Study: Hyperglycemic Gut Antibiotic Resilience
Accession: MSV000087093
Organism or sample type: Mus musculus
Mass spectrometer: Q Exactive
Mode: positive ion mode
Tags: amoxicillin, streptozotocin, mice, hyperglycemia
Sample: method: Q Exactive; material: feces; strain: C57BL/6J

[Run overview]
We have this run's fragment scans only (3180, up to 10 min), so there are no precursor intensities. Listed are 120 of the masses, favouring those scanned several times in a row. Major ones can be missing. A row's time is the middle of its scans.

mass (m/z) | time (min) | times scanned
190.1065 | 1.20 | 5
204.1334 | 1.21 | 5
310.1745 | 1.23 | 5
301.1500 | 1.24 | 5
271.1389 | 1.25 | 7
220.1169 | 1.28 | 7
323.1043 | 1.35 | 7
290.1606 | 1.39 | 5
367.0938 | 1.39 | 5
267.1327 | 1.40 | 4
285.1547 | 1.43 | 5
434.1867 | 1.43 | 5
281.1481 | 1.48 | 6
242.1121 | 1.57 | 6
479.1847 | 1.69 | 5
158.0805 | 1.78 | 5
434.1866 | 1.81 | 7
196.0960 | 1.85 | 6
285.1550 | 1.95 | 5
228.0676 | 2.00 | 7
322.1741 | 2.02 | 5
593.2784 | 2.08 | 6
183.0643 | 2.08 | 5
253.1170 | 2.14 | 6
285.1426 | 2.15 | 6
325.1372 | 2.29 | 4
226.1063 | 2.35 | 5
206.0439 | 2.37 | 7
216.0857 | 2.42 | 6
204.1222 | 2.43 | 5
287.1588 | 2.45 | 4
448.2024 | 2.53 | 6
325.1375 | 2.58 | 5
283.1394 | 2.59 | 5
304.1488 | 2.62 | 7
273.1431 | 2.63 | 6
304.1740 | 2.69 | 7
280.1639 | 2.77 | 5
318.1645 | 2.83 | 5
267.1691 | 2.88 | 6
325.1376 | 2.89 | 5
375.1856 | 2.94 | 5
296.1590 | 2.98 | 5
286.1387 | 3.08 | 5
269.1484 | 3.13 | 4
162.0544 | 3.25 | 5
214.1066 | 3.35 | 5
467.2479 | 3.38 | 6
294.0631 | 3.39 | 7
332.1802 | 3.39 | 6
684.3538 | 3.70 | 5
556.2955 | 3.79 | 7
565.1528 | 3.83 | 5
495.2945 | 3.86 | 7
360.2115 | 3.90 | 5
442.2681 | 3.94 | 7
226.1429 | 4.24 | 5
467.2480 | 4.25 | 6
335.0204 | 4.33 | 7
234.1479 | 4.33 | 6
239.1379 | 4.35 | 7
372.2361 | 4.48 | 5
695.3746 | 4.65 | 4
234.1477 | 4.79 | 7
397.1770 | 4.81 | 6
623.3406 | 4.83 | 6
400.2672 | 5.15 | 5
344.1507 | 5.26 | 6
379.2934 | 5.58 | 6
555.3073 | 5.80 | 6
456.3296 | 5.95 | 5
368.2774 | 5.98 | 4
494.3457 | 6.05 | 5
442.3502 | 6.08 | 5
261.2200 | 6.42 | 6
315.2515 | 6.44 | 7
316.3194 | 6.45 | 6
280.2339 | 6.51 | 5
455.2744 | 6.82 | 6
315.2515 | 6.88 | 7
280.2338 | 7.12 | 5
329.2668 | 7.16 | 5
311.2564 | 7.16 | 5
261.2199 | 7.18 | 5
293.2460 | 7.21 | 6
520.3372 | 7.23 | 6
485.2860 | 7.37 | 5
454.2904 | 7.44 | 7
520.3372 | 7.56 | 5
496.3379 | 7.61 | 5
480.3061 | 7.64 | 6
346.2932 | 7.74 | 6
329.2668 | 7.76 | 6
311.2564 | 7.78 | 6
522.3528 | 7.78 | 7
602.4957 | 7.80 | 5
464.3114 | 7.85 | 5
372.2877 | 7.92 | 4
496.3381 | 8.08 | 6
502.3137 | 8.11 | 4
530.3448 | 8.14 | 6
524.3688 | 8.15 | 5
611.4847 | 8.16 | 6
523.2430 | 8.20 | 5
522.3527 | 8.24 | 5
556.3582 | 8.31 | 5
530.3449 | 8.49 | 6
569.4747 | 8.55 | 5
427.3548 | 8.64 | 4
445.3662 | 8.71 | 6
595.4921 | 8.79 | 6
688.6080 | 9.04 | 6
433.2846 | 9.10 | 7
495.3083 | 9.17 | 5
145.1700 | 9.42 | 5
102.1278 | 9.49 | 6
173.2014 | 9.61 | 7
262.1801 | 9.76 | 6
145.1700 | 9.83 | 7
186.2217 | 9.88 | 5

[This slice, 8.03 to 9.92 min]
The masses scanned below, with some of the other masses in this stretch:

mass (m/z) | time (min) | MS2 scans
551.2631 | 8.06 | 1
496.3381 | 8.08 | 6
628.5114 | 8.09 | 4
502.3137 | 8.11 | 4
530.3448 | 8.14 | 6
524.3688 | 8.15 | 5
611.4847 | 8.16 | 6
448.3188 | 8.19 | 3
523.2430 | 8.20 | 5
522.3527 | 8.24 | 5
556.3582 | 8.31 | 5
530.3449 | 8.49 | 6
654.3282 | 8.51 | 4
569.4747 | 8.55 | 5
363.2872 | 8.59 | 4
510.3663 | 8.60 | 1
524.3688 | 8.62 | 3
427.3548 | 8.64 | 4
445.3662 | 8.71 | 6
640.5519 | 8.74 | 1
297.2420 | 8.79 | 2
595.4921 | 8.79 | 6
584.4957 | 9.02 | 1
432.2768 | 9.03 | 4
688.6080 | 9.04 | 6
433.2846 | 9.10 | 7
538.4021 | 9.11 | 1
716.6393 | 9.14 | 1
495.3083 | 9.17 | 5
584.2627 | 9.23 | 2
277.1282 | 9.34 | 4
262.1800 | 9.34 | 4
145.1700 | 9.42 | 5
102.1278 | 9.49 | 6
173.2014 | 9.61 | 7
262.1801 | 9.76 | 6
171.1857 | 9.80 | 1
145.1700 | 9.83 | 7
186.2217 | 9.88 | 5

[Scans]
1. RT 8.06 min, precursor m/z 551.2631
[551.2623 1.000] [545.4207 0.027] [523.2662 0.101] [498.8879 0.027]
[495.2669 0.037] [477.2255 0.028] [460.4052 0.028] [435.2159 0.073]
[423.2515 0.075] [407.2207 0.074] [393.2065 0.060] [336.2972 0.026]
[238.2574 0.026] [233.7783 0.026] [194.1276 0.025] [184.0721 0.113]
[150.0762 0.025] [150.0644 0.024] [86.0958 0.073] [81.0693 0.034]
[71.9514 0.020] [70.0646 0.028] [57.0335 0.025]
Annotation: Fragments with one fitting formula: 150.0762 C6H8N5+, 86.0958 C5H12N+, 81.0693 C6H9+, 70.0646 C4H8N+, 57.0335 C3H5O+.

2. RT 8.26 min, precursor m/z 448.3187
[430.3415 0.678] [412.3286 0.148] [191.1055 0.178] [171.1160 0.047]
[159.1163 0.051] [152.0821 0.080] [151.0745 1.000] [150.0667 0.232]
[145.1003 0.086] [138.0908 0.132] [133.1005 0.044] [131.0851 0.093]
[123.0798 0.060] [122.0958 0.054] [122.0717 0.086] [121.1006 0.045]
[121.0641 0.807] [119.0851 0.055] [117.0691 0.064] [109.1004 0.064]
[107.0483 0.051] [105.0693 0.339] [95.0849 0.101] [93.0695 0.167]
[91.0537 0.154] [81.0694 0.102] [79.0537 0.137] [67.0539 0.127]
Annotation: Likely formula C30H41NO2 ([M+H]+, ion C30H42NO2+). (p = 0.71).
Peak assignments: 191.1055 C12H15O2+ | 171.1160 C13H15+ | 159.1163 C12H15+ | 151.0745 C9H11O2+ | 150.0667 C9H10O2+• | 145.1003 C11H13+ | 138.0908 C8H12NO+ | 133.1005 C10H13+ | 131.0851 C10H11+ | 123.0798 C8H11O+ | 122.0958 C8H12N+ | 121.1006 C9H13+ | 121.0641 C8H9O+ | 119.0851 C9H11+ | 117.0691 C9H9+ | 109.1004 C8H13+ | 107.0483 C7H7O+ | 105.0693 C8H9+ | 95.0849 C7H11+ | 93.0695 C7H9+ | 91.0537 C7H7+ | 81.0694 C6H9+ | 79.0537 C6H7+ | 67.0539 C5H7+

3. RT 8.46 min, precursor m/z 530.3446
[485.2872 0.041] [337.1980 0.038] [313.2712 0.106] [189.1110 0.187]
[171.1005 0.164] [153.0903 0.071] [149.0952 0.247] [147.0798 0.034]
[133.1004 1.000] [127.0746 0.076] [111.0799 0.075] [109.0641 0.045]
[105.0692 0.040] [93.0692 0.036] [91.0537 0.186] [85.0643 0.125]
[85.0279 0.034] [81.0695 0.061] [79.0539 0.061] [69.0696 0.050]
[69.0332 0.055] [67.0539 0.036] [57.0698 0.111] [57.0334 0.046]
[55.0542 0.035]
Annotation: Likely formula C31H44O6 ([M+NH4]+, ion C31H48NO6+). (p = 0.89). Likely class: Benzene and substituted derivatives.
Peak assignments: 485.2872 C29H41O6+ (C2H7N lost) | 313.2712 C19H37O3+ | 189.1110 C9H17O4+ | 171.1005 C9H15O3+ | 153.0903 C9H13O2+ | 149.0952 C10H13O+ | 133.1004 C10H13+ | 127.0746 C7H11O2+ | 111.0799 C7H11O+ | 109.0641 C7H9O+ | 91.0537 C7H7+ | 85.0643 C5H9O+ | 81.0695 C6H9+ | 79.0539 C6H7+ | 69.0696 C5H9+ | 69.0332 C4H5O+ | 57.0698 C4H9+ | 57.0334 C3H5O+

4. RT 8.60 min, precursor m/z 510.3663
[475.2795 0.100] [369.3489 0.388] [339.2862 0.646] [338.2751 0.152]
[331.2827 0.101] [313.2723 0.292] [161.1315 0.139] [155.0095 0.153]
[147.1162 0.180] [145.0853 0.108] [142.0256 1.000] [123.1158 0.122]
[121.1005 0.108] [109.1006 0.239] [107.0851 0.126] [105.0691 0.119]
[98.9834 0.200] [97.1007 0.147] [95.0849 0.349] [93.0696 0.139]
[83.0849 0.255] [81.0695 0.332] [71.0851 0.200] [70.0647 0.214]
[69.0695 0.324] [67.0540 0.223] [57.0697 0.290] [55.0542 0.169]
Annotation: Tentatively CC(C)CCCC(C)C1CCC2C3CC=C4CC(OP(=O)(O)OCCN)CCC4(C)C3CCC12C or a related isomer (C29H52NO4P, [M+H]+). This scan alone may not settle the call. (p = 0.70).
Chance of each structure for C29H52NO4P [M+H]+: CC(C)CCCC(C)C1CCC2C3CC=C4CC(OP(=O)(O)OCCN)CCC4(C)C3CCC12C (27%) | something else (73%)
Peak assignments: 369.3489 C27H45+ | 161.1315 C12H17+ | 147.1162 C11H15+ | 142.0256 C2H9NO4P+ | 123.1158 C9H15+ | 121.1005 C9H13+ | 109.1006 C8H13+ | 107.0851 C8H11+ | 105.0691 C8H9+ | 98.9834 H4O4P+ | 97.1007 C7H13+ | 95.0849 C7H11+ | 93.0696 C7H9+ | 83.0849 C6H11+ | 81.0695 C6H9+ | 71.0851 C5H11+ | 70.0647 C4H8N+ | 69.0695 C5H9+ | 67.0540 C5H7+ | 57.0697 C4H9+ | 55.0542 C4H7+

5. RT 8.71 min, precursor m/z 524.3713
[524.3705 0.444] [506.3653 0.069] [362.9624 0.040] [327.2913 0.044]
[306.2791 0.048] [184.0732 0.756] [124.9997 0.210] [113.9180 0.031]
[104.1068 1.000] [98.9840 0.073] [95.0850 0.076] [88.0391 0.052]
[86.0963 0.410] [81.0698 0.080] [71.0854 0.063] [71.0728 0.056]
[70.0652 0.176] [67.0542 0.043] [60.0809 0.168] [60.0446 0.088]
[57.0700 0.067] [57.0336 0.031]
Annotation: The ion is C26H55NO7P+. (p = 1.00). Likely class: Glycerophospholipids.
Peak assignments: 524.3705 C26H55NO7P+ (precursor) | 184.0732 C5H15NO4P+ | 124.9997 C2H6O4P+ | 104.1068 C5H14NO+ | 98.9840 H4O4P+ | 95.0850 C7H11+ | 88.0391 C3H6NO2+ | 86.0963 C5H12N+ | 81.0698 C6H9+ | 71.0854 C5H11+ | 70.0652 C4H8N+ | 67.0542 C5H7+ | 60.0809 C3H10N+ | 60.0446 C2H6NO+ | 57.0700 C4H9+

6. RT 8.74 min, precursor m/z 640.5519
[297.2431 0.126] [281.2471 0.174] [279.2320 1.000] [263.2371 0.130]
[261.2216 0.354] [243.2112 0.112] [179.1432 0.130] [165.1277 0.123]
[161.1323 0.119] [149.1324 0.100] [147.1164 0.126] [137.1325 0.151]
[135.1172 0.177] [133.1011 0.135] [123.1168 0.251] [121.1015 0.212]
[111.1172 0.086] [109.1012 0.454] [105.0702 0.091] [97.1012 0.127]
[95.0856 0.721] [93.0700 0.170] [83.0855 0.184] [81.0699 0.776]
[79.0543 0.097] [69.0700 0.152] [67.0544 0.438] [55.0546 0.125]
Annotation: Likely formula C38H70O6 ([M+NH4]+, ion C38H74NO6+). (p = 0.75).
Peak assignments: 297.2431 C21H31N+• | 161.1323 C12H17+ | 149.1324 C11H17+ | 147.1164 C11H15+ | 137.1325 C10H17+ | 133.1011 C10H13+ | 123.1168 C9H15+ | 121.1015 C9H13+ | 109.1012 C8H13+ | 105.0702 C8H9+ | 97.1012 C7H13+ | 95.0856 C7H11+ | 93.0700 C7H9+ | 83.0855 C6H11+ | 81.0699 C6H9+ | 79.0543 C6H7+ | 69.0700 C5H9+ | 67.0544 C5H7+ | 55.0546 C4H7+

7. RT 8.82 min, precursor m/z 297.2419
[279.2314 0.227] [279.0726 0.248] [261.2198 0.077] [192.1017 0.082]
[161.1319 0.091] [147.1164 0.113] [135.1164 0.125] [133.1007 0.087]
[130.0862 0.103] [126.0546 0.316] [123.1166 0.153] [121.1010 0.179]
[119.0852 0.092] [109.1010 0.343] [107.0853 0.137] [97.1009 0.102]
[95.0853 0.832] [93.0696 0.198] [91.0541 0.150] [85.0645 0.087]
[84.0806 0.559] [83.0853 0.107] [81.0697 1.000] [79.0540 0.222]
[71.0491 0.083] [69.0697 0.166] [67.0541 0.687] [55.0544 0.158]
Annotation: Precursor loses H2O to 279.2314. Fragments with one fitting formula: 135.1164 C10H15+, 123.1166 C9H15+, 121.1010 C9H13+, 109.1010 C8H13+, 107.0853 C8H11+, 97.1009 C7H13+, 95.0853 C7H11+, 93.0696 C7H9+, 91.0541 C7H7+, 85.0645 C5H9O+, 84.0806 C5H10N+, 83.0853 C6H11+, 81.0697 C6H9+, 79.0540 C6H7+, 71.0491 C4H7O+, 69.0697 C5H9+, 67.0541 C5H7+, 55.0544 C4H7+.

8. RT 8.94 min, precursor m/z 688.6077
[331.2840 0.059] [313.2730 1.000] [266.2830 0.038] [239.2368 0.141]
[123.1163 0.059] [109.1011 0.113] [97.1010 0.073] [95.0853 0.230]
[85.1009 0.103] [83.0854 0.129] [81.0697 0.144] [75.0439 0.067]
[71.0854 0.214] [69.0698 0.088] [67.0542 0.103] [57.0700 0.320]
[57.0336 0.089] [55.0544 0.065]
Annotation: Likely formula C40H78O7 ([M+NH4]+, ion C40H82NO7+). (p = 0.90). Likely class: Glycerolipids.
Chance of each structure for C40H78O7 [M+NH4]+: CCCCCCCCCCCCCCCCCC(=O)OCC(O)COCC(O)COC(=O)CCCCCCCCCCCCCCC (in silico) (6%) | CCCCCCCCCCCCCCCCCC(=O)OCC(COC(=O)CCCCCCCCCCCCCCC)OCC(O)CO (4%) | CCCCCCCCCCCCCCCCCC(=O)OCC(CO)OC(CO)COC(=O)CCCCCCCCCCCCCCC (4%) | something else (86%)
Peak assignments: 313.2730 C19H37O3+ | 123.1163 C9H15+ | 109.1011 C8H13+ | 97.1010 C7H13+ | 95.0853 C7H11+ | 85.1009 C6H13+ | 83.0854 C6H11+ | 81.0697 C6H9+ | 75.0439 C3H7O2+ | 71.0854 C5H11+ | 69.0698 C5H9+ | 67.0542 C5H7+ | 57.0700 C4H9+ | 57.0336 C3H5O+ | 55.0544 C4H7+

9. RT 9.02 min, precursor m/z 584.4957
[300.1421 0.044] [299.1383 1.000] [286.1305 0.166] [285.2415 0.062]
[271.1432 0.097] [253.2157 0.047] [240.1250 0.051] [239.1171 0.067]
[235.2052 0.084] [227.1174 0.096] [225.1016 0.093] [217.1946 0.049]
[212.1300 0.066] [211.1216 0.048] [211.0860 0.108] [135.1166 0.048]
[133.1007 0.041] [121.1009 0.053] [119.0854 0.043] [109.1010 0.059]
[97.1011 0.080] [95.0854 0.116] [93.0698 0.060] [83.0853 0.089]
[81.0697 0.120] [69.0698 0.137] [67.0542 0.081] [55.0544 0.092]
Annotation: Fragments with one fitting formula: 121.1009 C9H13+, 109.1010 C8H13+, 97.1011 C7H13+, 95.0854 C7H11+, 93.0698 C7H9+, 83.0853 C6H11+, 81.0697 C6H9+, 69.0698 C5H9+, 67.0542 C5H7+, 55.0544 C4H7+.

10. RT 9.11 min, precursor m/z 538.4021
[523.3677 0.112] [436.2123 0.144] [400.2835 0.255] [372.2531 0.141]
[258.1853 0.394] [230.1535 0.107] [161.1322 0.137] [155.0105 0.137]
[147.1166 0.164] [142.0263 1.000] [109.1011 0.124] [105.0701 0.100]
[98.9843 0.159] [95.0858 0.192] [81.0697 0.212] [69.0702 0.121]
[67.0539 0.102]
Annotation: Likely formula C31H56NO4P ([M+H]+, ion C31H57NO4P+). This scan alone may not settle the call. (p = 0.73).
Chance of each structure: CCC(CCC(C)C1CCC2C3CC=C4CC(OP(=O)(O)OCCN)CCC4(C)C3CCC12C)C(C)C as [M+H]+ (7%) | C=COP(=O)(OCC)OC1CCC2(C)C(=CCC3C2CCC2(C)C(C(C)CCCC(C)C)CCC32)C1 as [M+NH4]+ (3%) | something else (90%)
Peak assignments: 230.1535 C15H20NO+ | 161.1322 C12H17+ | 147.1166 C11H15+ | 142.0263 C2H9NO4P+ | 109.1011 C8H13+ | 105.0701 C8H9+ | 98.9843 H4O4P+ | 95.0858 C7H11+ | 81.0697 C6H9+ | 69.0702 C5H9+ | 67.0539 C5H7+

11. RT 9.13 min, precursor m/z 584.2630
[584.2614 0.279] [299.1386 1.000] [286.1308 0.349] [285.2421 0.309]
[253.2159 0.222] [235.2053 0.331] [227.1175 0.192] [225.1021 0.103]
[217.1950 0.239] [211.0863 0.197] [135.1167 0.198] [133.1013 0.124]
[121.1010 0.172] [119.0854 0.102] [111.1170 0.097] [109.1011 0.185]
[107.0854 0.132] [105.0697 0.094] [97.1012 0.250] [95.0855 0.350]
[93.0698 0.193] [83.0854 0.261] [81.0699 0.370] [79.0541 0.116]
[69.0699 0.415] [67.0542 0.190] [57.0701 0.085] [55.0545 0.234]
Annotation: Fragments with one fitting formula: 135.1167 C10H15+, 121.1010 C9H13+, 119.0854 C9H11+, 109.1011 C8H13+, 107.0854 C8H11+, 105.0697 C8H9+, 97.1012 C7H13+, 95.0855 C7H11+, 93.0698 C7H9+, 83.0854 C6H11+, 81.0699 C6H9+, 79.0541 C6H7+, 69.0699 C5H9+, 67.0542 C5H7+, 57.0701 C4H9+, 55.0545 C4H7+.

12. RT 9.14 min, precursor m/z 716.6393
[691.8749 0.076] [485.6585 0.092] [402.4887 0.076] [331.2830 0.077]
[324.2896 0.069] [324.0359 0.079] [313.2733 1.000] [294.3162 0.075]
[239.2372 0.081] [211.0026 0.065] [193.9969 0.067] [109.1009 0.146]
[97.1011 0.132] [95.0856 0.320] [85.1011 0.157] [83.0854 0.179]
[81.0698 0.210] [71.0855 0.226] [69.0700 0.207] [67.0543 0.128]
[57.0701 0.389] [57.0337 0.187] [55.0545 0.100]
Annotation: Fragments with one fitting formula: 109.1009 C8H13+, 97.1011 C7H13+, 95.0856 C7H11+, 85.1011 C6H13+, 83.0854 C6H11+, 81.0698 C6H9+, 71.0855 C5H11+, 69.0700 C5H9+, 67.0543 C5H7+, 57.0701 C4H9+, 57.0337 C3H5O+, 55.0545 C4H7+.

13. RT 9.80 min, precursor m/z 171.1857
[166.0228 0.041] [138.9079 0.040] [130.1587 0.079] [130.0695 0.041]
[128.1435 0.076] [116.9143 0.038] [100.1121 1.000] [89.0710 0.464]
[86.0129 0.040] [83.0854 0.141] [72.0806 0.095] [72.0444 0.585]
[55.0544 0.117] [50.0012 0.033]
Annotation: Likely formula C10H22N2 ([M+H]+, ion C10H23N2+). (p = 0.86).
Peak assignments: 130.1587 C8H20N+ (C2H3N lost) | 128.1435 C8H18N+ (C2H5N lost) | 100.1121 C6H14N+ (C4H9N lost) | 83.0854 C6H11+ (C4H12N2 lost) | 72.0806 C4H10N+ (C6H13N lost) | 55.0544 C4H7+

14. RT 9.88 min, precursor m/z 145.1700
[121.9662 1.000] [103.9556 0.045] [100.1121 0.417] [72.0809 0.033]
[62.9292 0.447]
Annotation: Likely formula C8H20N2 ([M+H]+, ion C8H21N2+). Much of the strong signal is not assigned to this ion.

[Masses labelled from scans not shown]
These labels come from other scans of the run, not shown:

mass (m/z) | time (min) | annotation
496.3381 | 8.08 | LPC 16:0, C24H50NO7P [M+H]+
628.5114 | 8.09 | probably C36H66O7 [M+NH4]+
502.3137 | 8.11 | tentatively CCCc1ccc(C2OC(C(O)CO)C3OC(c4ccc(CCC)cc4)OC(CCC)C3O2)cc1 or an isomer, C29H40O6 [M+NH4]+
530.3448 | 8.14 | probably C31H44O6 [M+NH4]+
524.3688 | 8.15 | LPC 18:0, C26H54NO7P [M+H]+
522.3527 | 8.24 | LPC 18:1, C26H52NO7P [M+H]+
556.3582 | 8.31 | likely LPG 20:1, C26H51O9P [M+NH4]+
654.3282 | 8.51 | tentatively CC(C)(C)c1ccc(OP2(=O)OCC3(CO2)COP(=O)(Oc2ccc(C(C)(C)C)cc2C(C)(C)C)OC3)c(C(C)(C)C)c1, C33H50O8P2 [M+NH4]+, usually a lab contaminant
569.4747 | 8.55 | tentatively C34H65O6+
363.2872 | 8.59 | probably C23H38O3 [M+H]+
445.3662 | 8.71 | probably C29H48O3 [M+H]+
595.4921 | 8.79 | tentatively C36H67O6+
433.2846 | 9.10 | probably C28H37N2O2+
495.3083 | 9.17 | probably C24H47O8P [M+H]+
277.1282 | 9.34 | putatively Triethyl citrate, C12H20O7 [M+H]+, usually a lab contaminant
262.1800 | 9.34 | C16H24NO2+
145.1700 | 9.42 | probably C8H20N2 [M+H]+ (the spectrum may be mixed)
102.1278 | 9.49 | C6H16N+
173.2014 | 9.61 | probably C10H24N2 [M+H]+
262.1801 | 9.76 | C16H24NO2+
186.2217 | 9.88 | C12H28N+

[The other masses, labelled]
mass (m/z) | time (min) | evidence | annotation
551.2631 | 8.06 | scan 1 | not assigned
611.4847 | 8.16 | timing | probably [M+H]+ of the molecule that gives 628.5114 (C36H66O7)
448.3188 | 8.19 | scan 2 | probably C30H41NO2 [M+H]+
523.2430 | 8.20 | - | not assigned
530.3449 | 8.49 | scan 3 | probably C31H44O6 [M+NH4]+
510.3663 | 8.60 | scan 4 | tentatively CC(C)CCCC(C)C1CCC2C3CC=C4CC(OP(=O)(O)OCCN)CCC4(C)C3CCC12C or an isomer, C29H52NO4P [M+H]+
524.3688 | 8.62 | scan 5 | C26H55NO7P+
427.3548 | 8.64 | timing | probably [M+H-H2O]+ of the molecule that gives 445.3662 (C29H48O3)
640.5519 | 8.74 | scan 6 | probably C38H70O6 [M+NH4]+
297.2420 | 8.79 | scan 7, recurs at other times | not assigned (perhaps background, or a peak's tail)
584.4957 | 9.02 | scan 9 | not assigned
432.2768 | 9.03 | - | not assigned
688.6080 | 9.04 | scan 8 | probably C40H78O7 [M+NH4]+
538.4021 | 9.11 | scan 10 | probably C31H56NO4P [M+H]+
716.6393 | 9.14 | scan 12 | not assigned
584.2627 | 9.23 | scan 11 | not assigned
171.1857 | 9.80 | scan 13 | probably C10H22N2 [M+H]+
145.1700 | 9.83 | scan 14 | probably C8H20N2 [M+H]+ (the spectrum may be mixed)

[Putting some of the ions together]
- At 8.09 min, 2 masses probably come from one molecule, C36H66O7: 628.5114 [M+NH4]+ and 611.4847 [M+H]+.
- At 8.71 min, 2 masses probably come from one molecule, C29H48O3: 445.3662 [M+H]+ and 427.3548 [M+H-H2O]+.